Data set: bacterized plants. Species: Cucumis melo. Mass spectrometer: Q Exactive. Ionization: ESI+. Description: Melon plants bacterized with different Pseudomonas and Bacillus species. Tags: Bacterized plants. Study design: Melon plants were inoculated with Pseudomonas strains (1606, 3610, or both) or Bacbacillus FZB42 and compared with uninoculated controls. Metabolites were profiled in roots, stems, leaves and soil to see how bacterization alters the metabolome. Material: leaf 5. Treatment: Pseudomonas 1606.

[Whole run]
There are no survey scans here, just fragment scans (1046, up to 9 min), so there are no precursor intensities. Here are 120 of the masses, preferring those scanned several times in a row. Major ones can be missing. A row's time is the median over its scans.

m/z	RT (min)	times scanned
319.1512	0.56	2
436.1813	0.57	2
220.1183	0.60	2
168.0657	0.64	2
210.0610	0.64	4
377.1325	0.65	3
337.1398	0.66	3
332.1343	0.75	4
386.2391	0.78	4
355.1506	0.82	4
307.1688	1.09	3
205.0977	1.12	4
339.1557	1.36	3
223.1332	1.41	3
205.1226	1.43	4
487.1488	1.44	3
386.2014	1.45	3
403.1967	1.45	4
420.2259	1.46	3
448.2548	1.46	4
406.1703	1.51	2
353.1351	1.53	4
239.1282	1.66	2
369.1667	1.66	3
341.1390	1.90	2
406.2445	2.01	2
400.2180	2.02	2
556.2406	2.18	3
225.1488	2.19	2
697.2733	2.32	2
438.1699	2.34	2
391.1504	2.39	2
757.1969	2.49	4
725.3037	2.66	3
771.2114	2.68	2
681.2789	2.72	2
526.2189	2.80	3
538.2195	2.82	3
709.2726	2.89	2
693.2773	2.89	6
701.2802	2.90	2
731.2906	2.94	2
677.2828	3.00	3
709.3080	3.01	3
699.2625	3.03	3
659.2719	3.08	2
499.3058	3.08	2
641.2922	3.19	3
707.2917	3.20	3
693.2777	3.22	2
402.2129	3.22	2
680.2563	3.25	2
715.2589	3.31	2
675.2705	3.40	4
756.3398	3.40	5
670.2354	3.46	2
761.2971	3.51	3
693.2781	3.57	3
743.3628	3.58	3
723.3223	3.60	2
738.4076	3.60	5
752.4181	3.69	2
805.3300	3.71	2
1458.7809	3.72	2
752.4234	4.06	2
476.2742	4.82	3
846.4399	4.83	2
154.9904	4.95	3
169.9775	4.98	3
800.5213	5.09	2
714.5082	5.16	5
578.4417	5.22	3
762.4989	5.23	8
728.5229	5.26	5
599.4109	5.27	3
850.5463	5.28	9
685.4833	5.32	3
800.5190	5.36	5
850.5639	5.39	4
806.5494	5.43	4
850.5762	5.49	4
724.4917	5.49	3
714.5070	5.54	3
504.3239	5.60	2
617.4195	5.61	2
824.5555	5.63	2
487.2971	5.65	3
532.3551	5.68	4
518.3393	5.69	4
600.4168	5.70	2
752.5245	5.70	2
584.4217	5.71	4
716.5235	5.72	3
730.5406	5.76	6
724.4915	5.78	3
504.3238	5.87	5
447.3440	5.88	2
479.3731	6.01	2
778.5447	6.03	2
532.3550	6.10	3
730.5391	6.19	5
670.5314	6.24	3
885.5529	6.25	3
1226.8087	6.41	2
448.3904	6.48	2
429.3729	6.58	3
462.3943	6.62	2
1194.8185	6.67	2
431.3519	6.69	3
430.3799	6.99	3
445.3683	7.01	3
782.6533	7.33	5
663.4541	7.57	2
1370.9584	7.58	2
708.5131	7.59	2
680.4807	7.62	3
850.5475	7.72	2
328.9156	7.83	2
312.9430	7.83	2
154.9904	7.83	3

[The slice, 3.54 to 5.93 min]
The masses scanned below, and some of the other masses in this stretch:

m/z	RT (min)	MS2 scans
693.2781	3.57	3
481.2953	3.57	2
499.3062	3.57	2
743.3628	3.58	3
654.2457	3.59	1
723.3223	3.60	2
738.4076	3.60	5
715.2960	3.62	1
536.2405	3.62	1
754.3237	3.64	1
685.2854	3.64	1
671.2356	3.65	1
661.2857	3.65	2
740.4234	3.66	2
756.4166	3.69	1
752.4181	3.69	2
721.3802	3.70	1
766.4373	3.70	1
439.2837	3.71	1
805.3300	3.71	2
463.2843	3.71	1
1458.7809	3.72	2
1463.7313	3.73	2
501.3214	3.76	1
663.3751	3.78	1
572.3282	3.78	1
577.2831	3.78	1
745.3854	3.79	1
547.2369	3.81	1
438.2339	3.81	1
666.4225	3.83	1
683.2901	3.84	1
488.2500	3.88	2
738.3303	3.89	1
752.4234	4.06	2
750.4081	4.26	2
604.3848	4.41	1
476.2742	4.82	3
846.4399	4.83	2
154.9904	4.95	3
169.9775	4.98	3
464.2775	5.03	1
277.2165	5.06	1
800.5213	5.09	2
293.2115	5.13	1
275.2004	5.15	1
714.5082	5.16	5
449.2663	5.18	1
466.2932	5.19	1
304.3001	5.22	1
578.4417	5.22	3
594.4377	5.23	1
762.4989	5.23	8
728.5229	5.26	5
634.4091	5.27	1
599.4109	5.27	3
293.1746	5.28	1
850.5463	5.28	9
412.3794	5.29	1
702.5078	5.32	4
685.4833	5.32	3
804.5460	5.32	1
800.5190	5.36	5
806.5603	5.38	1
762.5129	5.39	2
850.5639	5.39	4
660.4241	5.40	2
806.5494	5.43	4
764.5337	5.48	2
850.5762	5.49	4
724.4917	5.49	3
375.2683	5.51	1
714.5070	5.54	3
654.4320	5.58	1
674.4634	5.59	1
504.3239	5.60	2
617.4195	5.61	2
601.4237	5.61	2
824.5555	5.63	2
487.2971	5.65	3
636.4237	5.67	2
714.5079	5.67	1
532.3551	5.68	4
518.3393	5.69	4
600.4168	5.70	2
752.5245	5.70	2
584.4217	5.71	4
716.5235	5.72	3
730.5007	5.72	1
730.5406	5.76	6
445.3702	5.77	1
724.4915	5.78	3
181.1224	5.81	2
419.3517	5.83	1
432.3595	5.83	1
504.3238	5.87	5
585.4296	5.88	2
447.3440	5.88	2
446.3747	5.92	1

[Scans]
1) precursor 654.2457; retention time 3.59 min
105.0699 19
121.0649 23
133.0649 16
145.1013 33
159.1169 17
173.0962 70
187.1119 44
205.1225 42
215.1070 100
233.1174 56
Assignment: Ranked ion formulas (unconfirmed): C23H44NO20+, score 0.89. If C23H44NO20+: fragments: 233.1174 C14H17O3+, 215.1070 C14H15O2+, 205.1225 C13H17O2+, 187.1119 C13H15O+, 173.0962 C12H13O+, 159.1169 C12H15+, 145.1013 C11H13+, 133.0649 C9H9O+, 121.0649 C8H9O+, 105.0699 C8H9+.

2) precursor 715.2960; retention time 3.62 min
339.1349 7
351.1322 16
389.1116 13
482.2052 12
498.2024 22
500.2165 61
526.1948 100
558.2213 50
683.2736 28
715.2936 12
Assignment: Ion C36H44N4NaO10+, likely [M+Na]+ of C36H44N4O10; structure open. Confidence 0.83. Class: Tetrapyrroles and derivatives.
Peak assignments:
  715.2936 C36H44N4NaO10+ precursor
  558.2213 C29H33N3NaO7+
  526.1948 C28H29N3NaO6+
  498.2024 C29H28N3O5+
  482.2052 C27H29N3NaO4+
  389.1116 C20H18N2NaO5+
  351.1322 C18H20N2NaO4+

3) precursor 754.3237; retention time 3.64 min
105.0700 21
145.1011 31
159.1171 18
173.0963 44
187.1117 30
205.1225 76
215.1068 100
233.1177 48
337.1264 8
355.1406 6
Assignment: Ranked ion formulas (unconfirmed): C31H52N3O18+, score 0.10. Fragments with one fitting formula: 159.1171 C12H15+, 145.1011 C11H13+, 105.0700 C8H9+.

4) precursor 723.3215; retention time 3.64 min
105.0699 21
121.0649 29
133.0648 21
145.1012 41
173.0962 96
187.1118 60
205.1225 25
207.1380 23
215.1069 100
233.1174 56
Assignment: Ranked ion formulas (unconfirmed): C36H51O15+, score 0.45; C29H56O18P+, score 0.11. Fragments with one fitting formula: 145.1012 C11H13+, 121.0649 C8H9O+, 105.0699 C8H9+.

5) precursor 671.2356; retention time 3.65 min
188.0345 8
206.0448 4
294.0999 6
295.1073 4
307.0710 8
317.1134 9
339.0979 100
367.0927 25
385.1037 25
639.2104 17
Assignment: Tentative composition C35H35N4O10+. Confidence 0.70.
Peak assignments:
  639.2104 C34H31N4O9+ (CH4O lost)
  385.1037 C19H17N2O7+
  367.0927 C19H15N2O6+
  339.0979 C18H15N2O5+
  317.1134 C16H17N2O5+
  307.0710 C17H11N2O4+
  295.1073 C17H15N2O3+
  206.0448 C10H8NO4+
  188.0345 C10H6NO3+

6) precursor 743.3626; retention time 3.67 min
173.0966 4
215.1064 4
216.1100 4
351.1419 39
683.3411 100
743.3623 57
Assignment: Tentatively Cucurbitacin B 2-O-beta-D-glucoside, CC(=O)OC(C)(C)C=CC(=O)C(C)(O)C1C(O)CC2(C)C3CC=C4C(CC(OC5OC(CO)C(O)C(O)C5O)C(=O)C4(C)C)C3(C)C(=O)CC12C or a related isomer (C38H56O13, [M+Na]+). Confidence 0.58. Class: Steroids and steroid derivatives.
Peak assignments:
  743.3623 C38H56NaO13+ precursor
  683.3411 C36H52NaO11+ (C2H4O2 lost)
  351.1419 C16H24NaO7+
  173.0966 C12H13O+

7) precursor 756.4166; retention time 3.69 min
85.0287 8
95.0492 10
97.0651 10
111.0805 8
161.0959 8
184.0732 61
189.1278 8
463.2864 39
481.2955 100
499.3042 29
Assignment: Fragments with one fitting formula: 111.0805 C7H11O+, 97.0651 C6H9O+, 95.0492 C6H7O+, 85.0287 C4H5O2+.

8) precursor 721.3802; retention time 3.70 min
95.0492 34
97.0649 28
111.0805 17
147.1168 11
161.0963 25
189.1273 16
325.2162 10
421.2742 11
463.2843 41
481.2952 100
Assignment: C38H56O13, seen as [M+H]+. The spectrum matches Cucurbitacin B 2-O-beta-D-glucoside, CC(=O)OC(C)(C)C=CC(=O)C(C)(O)C1C(O)CC2(C)C3CC=C4C(CC(OC5OC(CO)C(O)C(O)C5O)C(=O)C4(C)C)C3(C)C(=O)CC12C (MSI level 2). No standard was run, so an isomer is possible. Belongs to Lipids and lipid-like molecules > Steroids and steroid derivatives.
Peak assignments:
  481.2952 C30H41O5+
  463.2843 C30H39O4+
  421.2742 C28H37O3+
  325.2162 C22H29O2+
  189.1273 C13H17O+
  161.0963 C11H13O+
  147.1168 C11H15+
  111.0805 C7H11O+
  97.0649 C6H9O+
  95.0492 C6H7O+

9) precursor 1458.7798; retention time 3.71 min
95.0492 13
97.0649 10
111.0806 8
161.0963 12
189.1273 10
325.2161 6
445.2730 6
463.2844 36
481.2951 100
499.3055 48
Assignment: Elutes with scan 8, and together they fit one molecule, C38H56O13, as [M+H]+ there and [2M+NH4]+ here. Tentatively Cucurbitacin B 2-O-beta-D-glucoside, CC(=O)OC(C)(C)C=CC(=O)C(C)(O)C1C(O)CC2(C)C3CC=C4C(CC(OC5OC(CO)C(O)C(O)C5O)C(=O)C4(C)C)C3(C)C(=O)CC12C or a related isomer (C38H56O13, [2M+NH4]+). Confidence 0.69. Class: Steroids and steroid derivatives. This ion alone may not settle the call.
Peak assignments:
  499.3055 C30H43O6+
  481.2951 C30H41O5+
  463.2844 C30H39O4+
  445.2730 C30H37O3+
  325.2161 C22H29O2+
  189.1273 C13H17O+
  161.0963 C11H13O+
  111.0806 C7H11O+
  97.0649 C6H9O+
  95.0492 C6H7O+

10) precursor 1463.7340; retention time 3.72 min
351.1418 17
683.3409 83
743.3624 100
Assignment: Comes out with scan 8, and together they fit one molecule, C38H56O13, as [M+H]+ there and [2M+Na]+ here. The ion is then C76H112NaO26+.

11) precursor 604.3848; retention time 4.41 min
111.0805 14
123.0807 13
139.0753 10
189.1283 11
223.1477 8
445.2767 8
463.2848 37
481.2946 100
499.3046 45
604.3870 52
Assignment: The ion is C34H54NO8+.

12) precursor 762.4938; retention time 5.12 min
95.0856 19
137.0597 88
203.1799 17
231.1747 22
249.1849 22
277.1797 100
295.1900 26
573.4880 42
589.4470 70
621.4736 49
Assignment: Neutral losses: C2H8NO4P to 621.4736. Fragments with one fitting formula: 95.0856 C7H11+.

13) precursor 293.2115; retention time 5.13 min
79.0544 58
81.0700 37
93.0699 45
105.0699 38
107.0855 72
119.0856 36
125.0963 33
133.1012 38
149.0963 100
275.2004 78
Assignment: A weak lead: FA 18:4;O, C18H28O3, [M+H]+. Confidence 0.54.
Peak assignments:
  275.2004 C18H27O2+ (H2O lost)
  149.0963 C10H13O+
  133.1012 C10H13+
  125.0963 C8H13O+
  119.0856 C9H11+
  107.0855 C8H11+
  105.0699 C8H9+
  93.0699 C7H9+
  81.0700 C6H9+
  79.0544 C6H7+

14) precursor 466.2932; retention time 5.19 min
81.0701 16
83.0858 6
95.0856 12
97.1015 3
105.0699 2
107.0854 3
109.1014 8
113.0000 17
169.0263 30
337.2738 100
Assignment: Tentatively CCCCCC=CCC=CCCCCCCCC(=O)OCC(O)COP(=O)(O)OC or a related isomer (C22H41O7P, [M+NH4]+). Confidence 0.52. Class: Glycerophospholipids.
Peak assignments:
  337.2738 C21H37O3+
  169.0263 C4H10O5P+
  113.0000 CH6O4P+
  109.1014 C8H13+
  95.0856 C7H11+
  83.0858 C6H11+
  81.0701 C6H9+

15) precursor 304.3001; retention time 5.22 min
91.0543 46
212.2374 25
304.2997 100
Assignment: Benzododecinium, CCCCCCCCCCCC[N+](C)(C)Cc1ccccc1 or a close isomer (C21H38N, [M]+). Confidence 0.97. Class: Benzene and substituted derivatives.
Peak assignments:
  304.2997 C21H38N+ precursor
  212.2374 C14H30N+ (C7H8 lost)
  91.0543 C7H7+

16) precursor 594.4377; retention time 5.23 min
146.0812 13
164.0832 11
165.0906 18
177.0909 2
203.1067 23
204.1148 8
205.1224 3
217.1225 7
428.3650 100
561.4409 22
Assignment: Ranked ion formulas (unconfirmed): C34H60NO7+, score 0.68. If C34H60NO7+: assigned product ions: 217.1225 C14H17O2+, 203.1067 C13H15O2+, 165.0906 C10H13O2+, 146.0812 C6H12NO3+.

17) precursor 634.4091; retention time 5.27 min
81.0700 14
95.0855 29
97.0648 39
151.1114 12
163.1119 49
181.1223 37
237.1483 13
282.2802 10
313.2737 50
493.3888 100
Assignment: Tentative composition C32H61NO9P+.
Peak assignments:
  493.3888 C30H53O5+
  313.2737 C19H37O3+
  282.2802 C18H36NO+
  237.1483 C14H21O3+
  181.1223 C11H17O2+
  163.1119 C11H15O+
  151.1114 C10H15O+
  97.0648 C6H9O+
  95.0855 C7H11+
  81.0700 C6H9+

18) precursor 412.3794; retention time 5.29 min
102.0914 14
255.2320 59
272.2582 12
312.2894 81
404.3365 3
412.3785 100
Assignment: Ion C25H50NO3+, likely [M+H]+ of C25H49NO3; structure open. Confidence 0.90. Class: Fatty Acyls.
Chance of each structure for C25H49NO3 [M+H]+:
  0.18 CCCCCCCCCCCCCC(=O)OCCN1C(C)(C)CC(O)CC1(C)C (in silico)
  0.82 other
Peak assignments:
  412.3785 C25H50NO3+ precursor
  312.2894 C19H38NO2+
  272.2582 C16H34NO2+
  255.2320 C16H31O2+
  102.0914 C5H12NO+

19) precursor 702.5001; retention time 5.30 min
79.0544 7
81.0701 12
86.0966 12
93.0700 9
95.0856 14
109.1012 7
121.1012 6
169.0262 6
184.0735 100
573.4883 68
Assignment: Ranked ion formulas (unconfirmed): C38H74NO6P2+, score 0.29. Fragments with one fitting formula: 121.1012 C9H13+, 109.1012 C8H13+, 95.0856 C7H11+, 93.0700 C7H9+, 86.0966 C5H12N+, 81.0701 C6H9+, 79.0544 C6H7+.

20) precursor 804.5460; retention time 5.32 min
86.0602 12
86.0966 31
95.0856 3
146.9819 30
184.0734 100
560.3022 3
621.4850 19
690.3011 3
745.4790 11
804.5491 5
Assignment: Fragments with one fitting formula: 86.0966 C5H12N+, 86.0602 C4H8NO+.

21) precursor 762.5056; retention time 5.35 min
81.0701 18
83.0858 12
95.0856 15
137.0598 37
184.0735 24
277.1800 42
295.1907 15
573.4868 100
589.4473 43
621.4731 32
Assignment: Likely the lipid PE 36:4 (C41H74NO8P, [M+Na]+). This ion alone may not settle the call. Confidence 0.75.
Peak assignments:
  295.1907 C17H27O4+
  277.1800 C17H25O3+
  137.0598 C8H9O2+
  95.0856 C7H11+
  83.0858 C6H11+
  81.0701 C6H9+

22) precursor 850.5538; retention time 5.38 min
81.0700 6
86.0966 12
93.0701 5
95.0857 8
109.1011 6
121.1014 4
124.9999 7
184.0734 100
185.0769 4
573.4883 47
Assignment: Fragments with one fitting formula: 109.1011 C8H13+, 95.0857 C7H11+, 86.0966 C5H12N+, 81.0700 C6H9+.

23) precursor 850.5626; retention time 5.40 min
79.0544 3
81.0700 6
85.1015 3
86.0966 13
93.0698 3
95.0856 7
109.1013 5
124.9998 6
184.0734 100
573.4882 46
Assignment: Fragments with one fitting formula: 95.0856 C7H11+, 86.0966 C5H12N+, 81.0700 C6H9+.

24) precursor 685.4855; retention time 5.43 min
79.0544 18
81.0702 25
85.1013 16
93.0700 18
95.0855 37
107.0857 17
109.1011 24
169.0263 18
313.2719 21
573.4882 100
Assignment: Fragments with one fitting formula: 109.1011 C8H13+, 107.0857 C8H11+, 95.0855 C7H11+, 93.0700 C7H9+, 85.1013 C6H13+, 81.0702 C6H9+, 79.0544 C6H7+.

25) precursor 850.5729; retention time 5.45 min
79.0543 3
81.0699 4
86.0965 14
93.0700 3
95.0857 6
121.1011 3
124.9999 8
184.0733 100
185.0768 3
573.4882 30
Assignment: Fragments with one fitting formula: 95.0857 C7H11+, 86.0965 C5H12N+.

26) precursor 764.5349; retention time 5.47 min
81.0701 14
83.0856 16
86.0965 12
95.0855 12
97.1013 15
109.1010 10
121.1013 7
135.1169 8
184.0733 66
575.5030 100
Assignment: Tentative composition C40H77NO10P+. The selected precursor is its M+2 isotope peak. Confidence 0.51.

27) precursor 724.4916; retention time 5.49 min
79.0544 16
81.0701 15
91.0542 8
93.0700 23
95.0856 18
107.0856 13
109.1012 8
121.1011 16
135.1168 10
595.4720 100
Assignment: Tentative composition C40H71NO8P+. Confidence 0.86.
Peak assignments:
  135.1168 C10H15+
  121.1011 C9H13+
  109.1012 C8H13+
  107.0856 C8H11+
  95.0856 C7H11+
  93.0700 C7H9+
  91.0542 C7H7+
  81.0701 C6H9+
  79.0544 C6H7+

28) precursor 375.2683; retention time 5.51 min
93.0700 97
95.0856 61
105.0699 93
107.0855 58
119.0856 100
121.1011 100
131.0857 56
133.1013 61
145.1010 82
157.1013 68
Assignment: Tentative composition C27H35O+. Confidence 0.74.
Chance of each structure:
  0.13 3-hydroxy-10'-apo-alpha-carotenal, CC(C=CC=O)=CC=CC=C(C)C=CC=C(C)C=CC1C(C)=CC(O)CC1(C)C as [M+H-H2O]+
  0.09 CC(C=CC=O)=CC=CC=C(C)C=CC=C(C)C=CC1C(C)=CC=CC1(C)C as [M+H]+ (in silico)
  0.78 other
Peak assignments:
  157.1013 C12H13+
  145.1010 C11H13+
  133.1013 C10H13+
  131.0857 C10H11+
  121.1011 C9H13+
  119.0856 C9H11+
  107.0855 C8H11+
  105.0699 C8H9+
  95.0856 C7H11+
  93.0700 C7H9+

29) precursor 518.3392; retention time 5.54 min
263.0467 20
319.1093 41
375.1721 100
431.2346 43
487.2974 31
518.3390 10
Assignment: Ranked ion formulas (unconfirmed): C30H49NO4P+, score 0.34. Neutral losses: CH5N to 487.2974.

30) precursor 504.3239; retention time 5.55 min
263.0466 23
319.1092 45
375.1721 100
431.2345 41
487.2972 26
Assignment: Tentatively CC(C)(C)c1cc2c(c(C(C)(C)C)c1)OP(=O)(O)Oc1c(cc(C(C)(C)C)cc1C(C)(C)C)C2 (C29H43O4P, [M+NH4]+). Confidence 0.63.
Chance of each structure for C29H43O4P [M+NH4]+:
  0.63 CC(C)(C)c1cc2c(c(C(C)(C)C)c1)OP(=O)(O)Oc1c(cc(C(C)(C)C)cc1C(C)(C)C)C2
  0.37 other
Peak assignments:
  487.2972 C29H44O4P+ (NH3 lost)
  431.2345 C25H36O4P+ (C4H11N lost)
  375.1721 C21H28O4P+
  319.1092 C17H20O4P+
  263.0466 C13H12O4P+

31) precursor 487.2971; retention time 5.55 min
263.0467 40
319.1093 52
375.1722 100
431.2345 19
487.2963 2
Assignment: Comes out with scan 30, and together they fit one molecule, C29H43O4P, as [M+NH4]+ there and [M+H]+ here. Tentatively CC(C)(C)c1cc2c(c(C(C)(C)C)c1)OP(=O)(O)Oc1c(cc(C(C)(C)C)cc1C(C)(C)C)C2 (C29H43O4P, [M+H]+). Confidence 0.54. Class: Organic phosphoric acids and derivatives.
Chance of each structure for C29H43O4P [M+H]+:
  0.54 CC(C)(C)c1cc2c(c(C(C)(C)C)c1)OP(=O)(O)Oc1c(cc(C(C)(C)C)cc1C(C)(C)C)C2
  0.04 CC(C)(C)c1ccc2c(C(C)(C)C)c1Cc1c(C(C)(C)C)ccc(c1C(C)(C)C)OP(=O)(O)O2
  0.04 COP1(=O)Oc2c(cc(C(C)(C)C)cc2C(C)(C)C)-c2cc(C(C)(C)C)cc(C(C)(C)C)c2O1
  0.04 CC(C)(C)c1cc2c(c(C(C)(C)C)c1)Cc1c(cc(C(C)(C)C)cc1C(C)(C)C)OP(=O)(O)O2
  0.34 other
Peak assignments:
  487.2963 C29H44O4P+ precursor
  431.2345 C25H36O4P+ (C4H8 lost)
  375.1722 C21H28O4P+
  319.1093 C17H20O4P+
  263.0467 C13H12O4P+

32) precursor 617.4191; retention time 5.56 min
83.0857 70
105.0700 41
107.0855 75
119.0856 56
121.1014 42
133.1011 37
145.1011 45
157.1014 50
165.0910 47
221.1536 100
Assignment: Ion C40H57O5+, likely [M+H]+ of C40H56O5; structure open. Confidence 0.87. Class: Prenol lipids.
Peak assignments:
  221.1536 C14H21O2+
  165.0910 C10H13O2+
  157.1014 C12H13+
  145.1011 C11H13+
  133.1011 C10H13+
  121.1014 C9H13+
  119.0856 C9H11+
  107.0855 C8H11+
  105.0700 C8H9+
  83.0857 C6H11+

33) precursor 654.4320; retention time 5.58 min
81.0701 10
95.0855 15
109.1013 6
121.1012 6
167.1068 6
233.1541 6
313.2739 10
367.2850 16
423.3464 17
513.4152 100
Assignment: Tentative composition C32H65NO10P+. Confidence 0.64.
Peak assignments:
  513.4152 C30H57O6+
  423.3464 C26H47O4+
  367.2850 C22H39O4+
  313.2739 C19H37O3+
  233.1541 C15H21O2+
  167.1068 C10H15O2+
  121.1012 C9H13+
  109.1013 C8H13+
  95.0855 C7H11+
  81.0701 C6H9+

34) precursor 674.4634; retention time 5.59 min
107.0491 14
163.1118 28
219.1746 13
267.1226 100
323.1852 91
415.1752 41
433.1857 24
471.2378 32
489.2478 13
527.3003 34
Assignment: [M+NH4]+ of C39H60O8, probably CC(C)(C)c1cc(CCC(=O)OCC(CO)(CO)COC(=O)CCc2cc(C(C)(C)C)c(O)c(C(C)(C)C)c2)cc(C(C)(C)C)c1O. Confidence 0.77. Class: Benzene and substituted derivatives.
Chance of each structure for C39H60O8 [M+NH4]+:
  0.77 CC(C)(C)c1cc(CCC(=O)OCC(CO)(CO)COC(=O)CCc2cc(C(C)(C)C)c(O)c(C(C)(C)C)c2)cc(C(C)(C)C)c1O
  0.23 other
Peak assignments:
  489.2478 C27H37O8+
  433.1857 C23H29O8+
  323.1852 C18H27O5+
  267.1226 C14H19O5+
  219.1746 C15H23O+ (piece *Cc1cc(C(C)(C)C)c(O)c(C(C)(C)C)c1)
  163.1118 C11H15O+
  107.0491 C7H7O+ hydroxybenzyl

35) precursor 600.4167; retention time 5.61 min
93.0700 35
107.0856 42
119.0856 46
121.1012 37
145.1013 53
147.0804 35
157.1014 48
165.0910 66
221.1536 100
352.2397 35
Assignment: Ranked ion formulas (unconfirmed): C36H59NO4P+, score 0.09. Fragments with one fitting formula: 157.1014 C12H13+, 145.1013 C11H13+, 121.1012 C9H13+, 119.0856 C9H11+, 107.0856 C8H11+, 93.0700 C7H9+.

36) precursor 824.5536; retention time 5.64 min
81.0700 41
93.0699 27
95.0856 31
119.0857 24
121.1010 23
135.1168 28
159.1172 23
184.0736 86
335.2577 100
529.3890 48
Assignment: Fragments with one fitting formula: 159.1172 C12H15+, 135.1168 C10H15+, 121.1010 C9H13+, 119.0857 C9H11+, 95.0856 C7H11+, 93.0699 C7H9+, 81.0700 C6H9+.

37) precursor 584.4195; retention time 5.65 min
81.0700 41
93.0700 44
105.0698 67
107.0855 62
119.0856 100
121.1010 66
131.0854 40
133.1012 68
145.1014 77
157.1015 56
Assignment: Fragments with one fitting formula: 157.1015 C12H13+, 145.1014 C11H13+, 133.1012 C10H13+, 131.0854 C10H11+, 121.1010 C9H13+, 119.0856 C9H11+, 107.0855 C8H11+, 105.0698 C8H9+, 93.0700 C7H9+, 81.0700 C6H9+.

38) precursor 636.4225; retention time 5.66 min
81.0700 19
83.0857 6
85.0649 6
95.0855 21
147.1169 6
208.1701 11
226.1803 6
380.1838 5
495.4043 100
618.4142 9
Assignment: A weak lead: PE 27:1;O, C32H62NO9P, [M+H]+. Confidence 0.71.
Peak assignments:
  618.4142 C32H61NO8P+ (H2O lost)
  495.4043 C30H55O5+
  380.1838 C16H31NO7P+
  226.1803 C13H24NO2+
  208.1701 C13H22NO+
  147.1169 C11H15+
  95.0855 C7H11+
  85.0649 C5H9O+
  83.0857 C6H11+
  81.0700 C6H9+

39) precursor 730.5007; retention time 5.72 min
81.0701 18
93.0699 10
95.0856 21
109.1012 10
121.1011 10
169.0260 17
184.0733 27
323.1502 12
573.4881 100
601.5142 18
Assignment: Likely the lipid PS O-33:3 (C39H72NO9P, [M+H]+). Confidence 0.75.
Peak assignments:
  573.4881 C37H65O4+
  323.1502 C17H23O6+
  184.0733 C5H15NO4P+
  169.0260 C4H10O5P+
  121.1011 C9H13+
  109.1012 C8H13+
  95.0856 C7H11+
  93.0699 C7H9+
  81.0701 C6H9+

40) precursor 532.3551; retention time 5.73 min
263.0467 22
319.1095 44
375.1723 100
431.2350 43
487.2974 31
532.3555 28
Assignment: Ranked ion formulas (unconfirmed): C31H51NO4P+, score 0.38. Neutral losses: C2H7N to 487.2974.

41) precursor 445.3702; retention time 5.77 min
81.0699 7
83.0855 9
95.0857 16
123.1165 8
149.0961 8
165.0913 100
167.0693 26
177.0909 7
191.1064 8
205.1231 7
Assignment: Fragments with one fitting formula: 165.0913 C10H13O2+, 149.0961 C10H13O+, 123.1165 C9H15+, 95.0857 C7H11+, 83.0855 C6H11+, 81.0699 C6H9+.

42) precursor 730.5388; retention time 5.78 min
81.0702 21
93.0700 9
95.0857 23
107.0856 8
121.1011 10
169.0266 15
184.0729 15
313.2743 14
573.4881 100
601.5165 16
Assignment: Tentative composition C40H77NO8P+. Confidence 0.77.
Chance of each structure for C40H73O8P [M+NH4]+:
  0.18 CCC=CCC=CCC=CCCCCCCCCCC(=O)OC(COC(=O)CCCCCCCCCCCCCCC)COP(=O)(O)OC
  0.17 CCC=CCC=CCC=CCCCCCCCC(=O)OC(COC(=O)CCCCCCCCCCCCCCCCC)COP(=O)(O)OC
  0.65 other
Peak assignments:
  573.4881 C37H65O4+
  313.2743 C19H37O3+
  184.0729 C5H15NO4P+
  169.0266 C4H10O5P+
  121.1011 C9H13+
  107.0856 C8H11+
  95.0857 C7H11+
  93.0700 C7H9+
  81.0702 C6H9+

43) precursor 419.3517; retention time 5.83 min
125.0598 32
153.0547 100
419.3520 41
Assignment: Tentative composition C27H47O3+. Confidence 0.87. Class: Prenol lipids.
Peak assignments:
  419.3520 C27H47O3+ precursor
  153.0547 C8H9O3+
  125.0598 C7H9O2+

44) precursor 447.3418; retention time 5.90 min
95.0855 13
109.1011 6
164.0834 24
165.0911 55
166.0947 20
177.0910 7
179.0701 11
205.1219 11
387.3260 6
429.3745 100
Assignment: Fragments with one fitting formula: 109.1011 C8H13+, 95.0855 C7H11+.

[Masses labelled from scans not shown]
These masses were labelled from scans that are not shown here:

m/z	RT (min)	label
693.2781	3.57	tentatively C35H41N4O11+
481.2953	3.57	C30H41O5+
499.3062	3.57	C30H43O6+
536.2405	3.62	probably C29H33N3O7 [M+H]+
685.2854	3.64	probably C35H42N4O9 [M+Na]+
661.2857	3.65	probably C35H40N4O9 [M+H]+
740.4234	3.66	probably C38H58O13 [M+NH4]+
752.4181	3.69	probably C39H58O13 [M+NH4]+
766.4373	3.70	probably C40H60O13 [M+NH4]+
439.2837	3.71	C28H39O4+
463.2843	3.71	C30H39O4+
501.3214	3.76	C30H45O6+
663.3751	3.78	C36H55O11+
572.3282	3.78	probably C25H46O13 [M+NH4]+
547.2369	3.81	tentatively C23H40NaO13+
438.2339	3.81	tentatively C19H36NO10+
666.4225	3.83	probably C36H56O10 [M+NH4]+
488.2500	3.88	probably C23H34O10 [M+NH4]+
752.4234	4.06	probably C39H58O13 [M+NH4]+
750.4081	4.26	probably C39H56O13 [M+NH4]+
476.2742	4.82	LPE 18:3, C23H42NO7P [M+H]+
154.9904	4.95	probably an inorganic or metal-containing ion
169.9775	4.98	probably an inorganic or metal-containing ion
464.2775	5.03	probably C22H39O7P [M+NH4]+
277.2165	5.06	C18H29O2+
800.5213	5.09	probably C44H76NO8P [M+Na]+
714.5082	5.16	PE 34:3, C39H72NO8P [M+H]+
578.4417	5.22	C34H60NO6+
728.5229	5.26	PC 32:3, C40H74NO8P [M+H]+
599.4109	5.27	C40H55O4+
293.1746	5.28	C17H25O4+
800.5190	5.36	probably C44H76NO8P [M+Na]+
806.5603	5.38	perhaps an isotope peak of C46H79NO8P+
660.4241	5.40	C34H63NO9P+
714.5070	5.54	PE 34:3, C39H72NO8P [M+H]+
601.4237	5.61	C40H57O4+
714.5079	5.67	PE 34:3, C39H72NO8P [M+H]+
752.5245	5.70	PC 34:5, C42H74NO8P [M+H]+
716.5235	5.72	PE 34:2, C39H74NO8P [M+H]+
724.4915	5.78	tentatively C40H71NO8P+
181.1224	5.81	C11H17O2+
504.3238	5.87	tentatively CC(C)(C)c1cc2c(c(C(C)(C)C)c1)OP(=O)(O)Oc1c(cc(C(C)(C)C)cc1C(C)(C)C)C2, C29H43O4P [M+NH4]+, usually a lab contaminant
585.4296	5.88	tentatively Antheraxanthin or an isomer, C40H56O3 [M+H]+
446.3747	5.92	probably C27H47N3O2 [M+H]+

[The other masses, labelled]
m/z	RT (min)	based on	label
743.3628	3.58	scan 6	tentatively Cucurbitacin B 2-O-beta-D-glucoside or an isomer, C38H56O13 [M+Na]+
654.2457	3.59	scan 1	no label
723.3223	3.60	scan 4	no label
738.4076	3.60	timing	probably [M+NH4]+ of the molecule that gives 743.3628 (tentatively Cucurbitacin B 2-O-beta-D-glucoside or an isomer)
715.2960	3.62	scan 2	probably C36H44N4O10 [M+Na]+
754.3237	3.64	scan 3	no label
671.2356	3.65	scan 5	tentatively C35H35N4O10+
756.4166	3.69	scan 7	no label
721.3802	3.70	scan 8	putatively Cucurbitacin B 2-O-beta-D-glucoside or an isomer, C38H56O13 [M+H]+
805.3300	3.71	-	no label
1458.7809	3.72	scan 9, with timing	probably [2M+NH4]+ of the molecule that gives 721.3802 (putatively Cucurbitacin B 2-O-beta-D-glucoside or an isomer)
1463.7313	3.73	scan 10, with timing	probably [2M+Na]+ of the molecule that gives 721.3802 (putatively Cucurbitacin B 2-O-beta-D-glucoside or an isomer)
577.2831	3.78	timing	probably [M+Na]+ of the molecule that gives 572.3282 (C25H46O13)
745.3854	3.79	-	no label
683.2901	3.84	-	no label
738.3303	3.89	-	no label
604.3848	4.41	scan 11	probably C34H54NO8+
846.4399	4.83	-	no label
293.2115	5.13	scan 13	tentatively FA 18:4;O, C18H28O3 [M+H]+
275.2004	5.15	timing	probably [M+H-H2O]+ of the molecule that gives 293.2115 (tentatively FA 18:4;O)
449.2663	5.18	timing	probably [M+H]+ of the molecule that gives 466.2932 (tentatively CCCCCC=CCC=CCCCCCCCC(=O)OCC(O)COP(=O)(O)OC or an isomer)
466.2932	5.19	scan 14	tentatively CCCCCC=CCC=CCCCCCCCC(=O)OCC(O)COP(=O)(O)OC or an isomer, C22H41O7P [M+NH4]+
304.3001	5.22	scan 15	Benzododecinium or an isomer, C21H38N [M]+, usually a lab contaminant
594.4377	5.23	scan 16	no label
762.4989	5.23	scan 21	likely PE 36:4, C41H74NO8P [M+Na]+
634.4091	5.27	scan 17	tentatively C32H61NO9P+
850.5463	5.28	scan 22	no label
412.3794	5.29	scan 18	probably C25H49NO3 [M+H]+
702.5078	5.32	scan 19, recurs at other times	no label (perhaps background, or a peak's tail)
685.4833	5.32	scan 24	no label
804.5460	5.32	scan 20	no label
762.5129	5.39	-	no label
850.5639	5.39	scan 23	no label
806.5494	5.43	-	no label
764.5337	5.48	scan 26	perhaps an isotope peak of C40H77NO10P+
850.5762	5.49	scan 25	no label
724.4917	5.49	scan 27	tentatively C40H71NO8P+
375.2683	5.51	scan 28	tentatively C27H35O+
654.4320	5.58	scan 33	tentatively C32H65NO10P+
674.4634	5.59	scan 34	likely CC(C)(C)c1cc(CCC(=O)OCC(CO)(CO)COC(=O)CCc2cc(C(C)(C)C)c(O)c(C(C)(C)C)c2)cc(C(C)(C)C)c1O, C39H60O8 [M+NH4]+, usually a lab contaminant
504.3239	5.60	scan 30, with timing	probably [M+NH4]+ of the molecule that gives 487.2971 (C29H43O4P), usually a lab contaminant
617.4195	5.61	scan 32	probably C40H56O5 [M+H]+
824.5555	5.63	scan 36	no label
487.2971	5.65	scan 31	tentatively CC(C)(C)c1cc2c(c(C(C)(C)C)c1)OP(=O)(O)Oc1c(cc(C(C)(C)C)cc1C(C)(C)C)C2, C29H43O4P [M+H]+, usually a lab contaminant
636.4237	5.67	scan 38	tentatively PE 27:1;O, C32H62NO9P [M+H]+
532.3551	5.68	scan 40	no label
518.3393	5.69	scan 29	no label
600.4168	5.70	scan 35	no label
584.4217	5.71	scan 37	no label
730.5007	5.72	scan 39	likely PS O-33:3, C39H72NO9P [M+H]+
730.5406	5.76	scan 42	tentatively C40H77NO8P+
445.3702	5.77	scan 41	no label
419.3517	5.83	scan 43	tentatively C27H47O3+
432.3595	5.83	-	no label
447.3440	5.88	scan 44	no label

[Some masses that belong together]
- At 3.58 min, 2 masses probably come from one molecule, tentatively Cucurbitacin B 2-O-beta-D-glucoside or an isomer (C38H56O13): 743.3628 [M+Na]+ and 738.4076 [M+NH4]+.
- At 3.70 min, 3 masses probably come from one molecule, putatively Cucurbitacin B 2-O-beta-D-glucoside or an isomer (C38H56O13): 721.3802 [M+H]+, 1463.7313 [2M+Na]+ and 1458.7809 [2M+NH4]+.
- At 3.78 min, 2 masses probably come from one molecule, C25H46O13: 572.3282 [M+NH4]+ and 577.2831 [M+Na]+.
- At 5.13 min, 2 masses probably come from one molecule, tentatively FA 18:4;O (C18H28O3): 293.2115 [M+H]+ and 275.2004 [M+H-H2O]+.
- At 5.19 min, 2 masses probably come from one molecule, tentatively CCCCCC=CCC=CCCCCCCCC(=O)OCC(O)COP(=O)(O)OC or an isomer (C22H41O7P): 466.2932 [M+NH4]+ and 449.2663 [M+H]+.
- At 5.65 min, 2 masses probably come from one molecule, tentatively CC(C)(C)c1cc2c(c(C(C)(C)C)c1)OP(=O)(O)Oc1c(cc(C(C)(C)C)cc1C(C)(C)C)C2 (C29H43O4P), usually a lab contaminant: 487.2971 [M+H]+ and 504.3239 [M+NH4]+.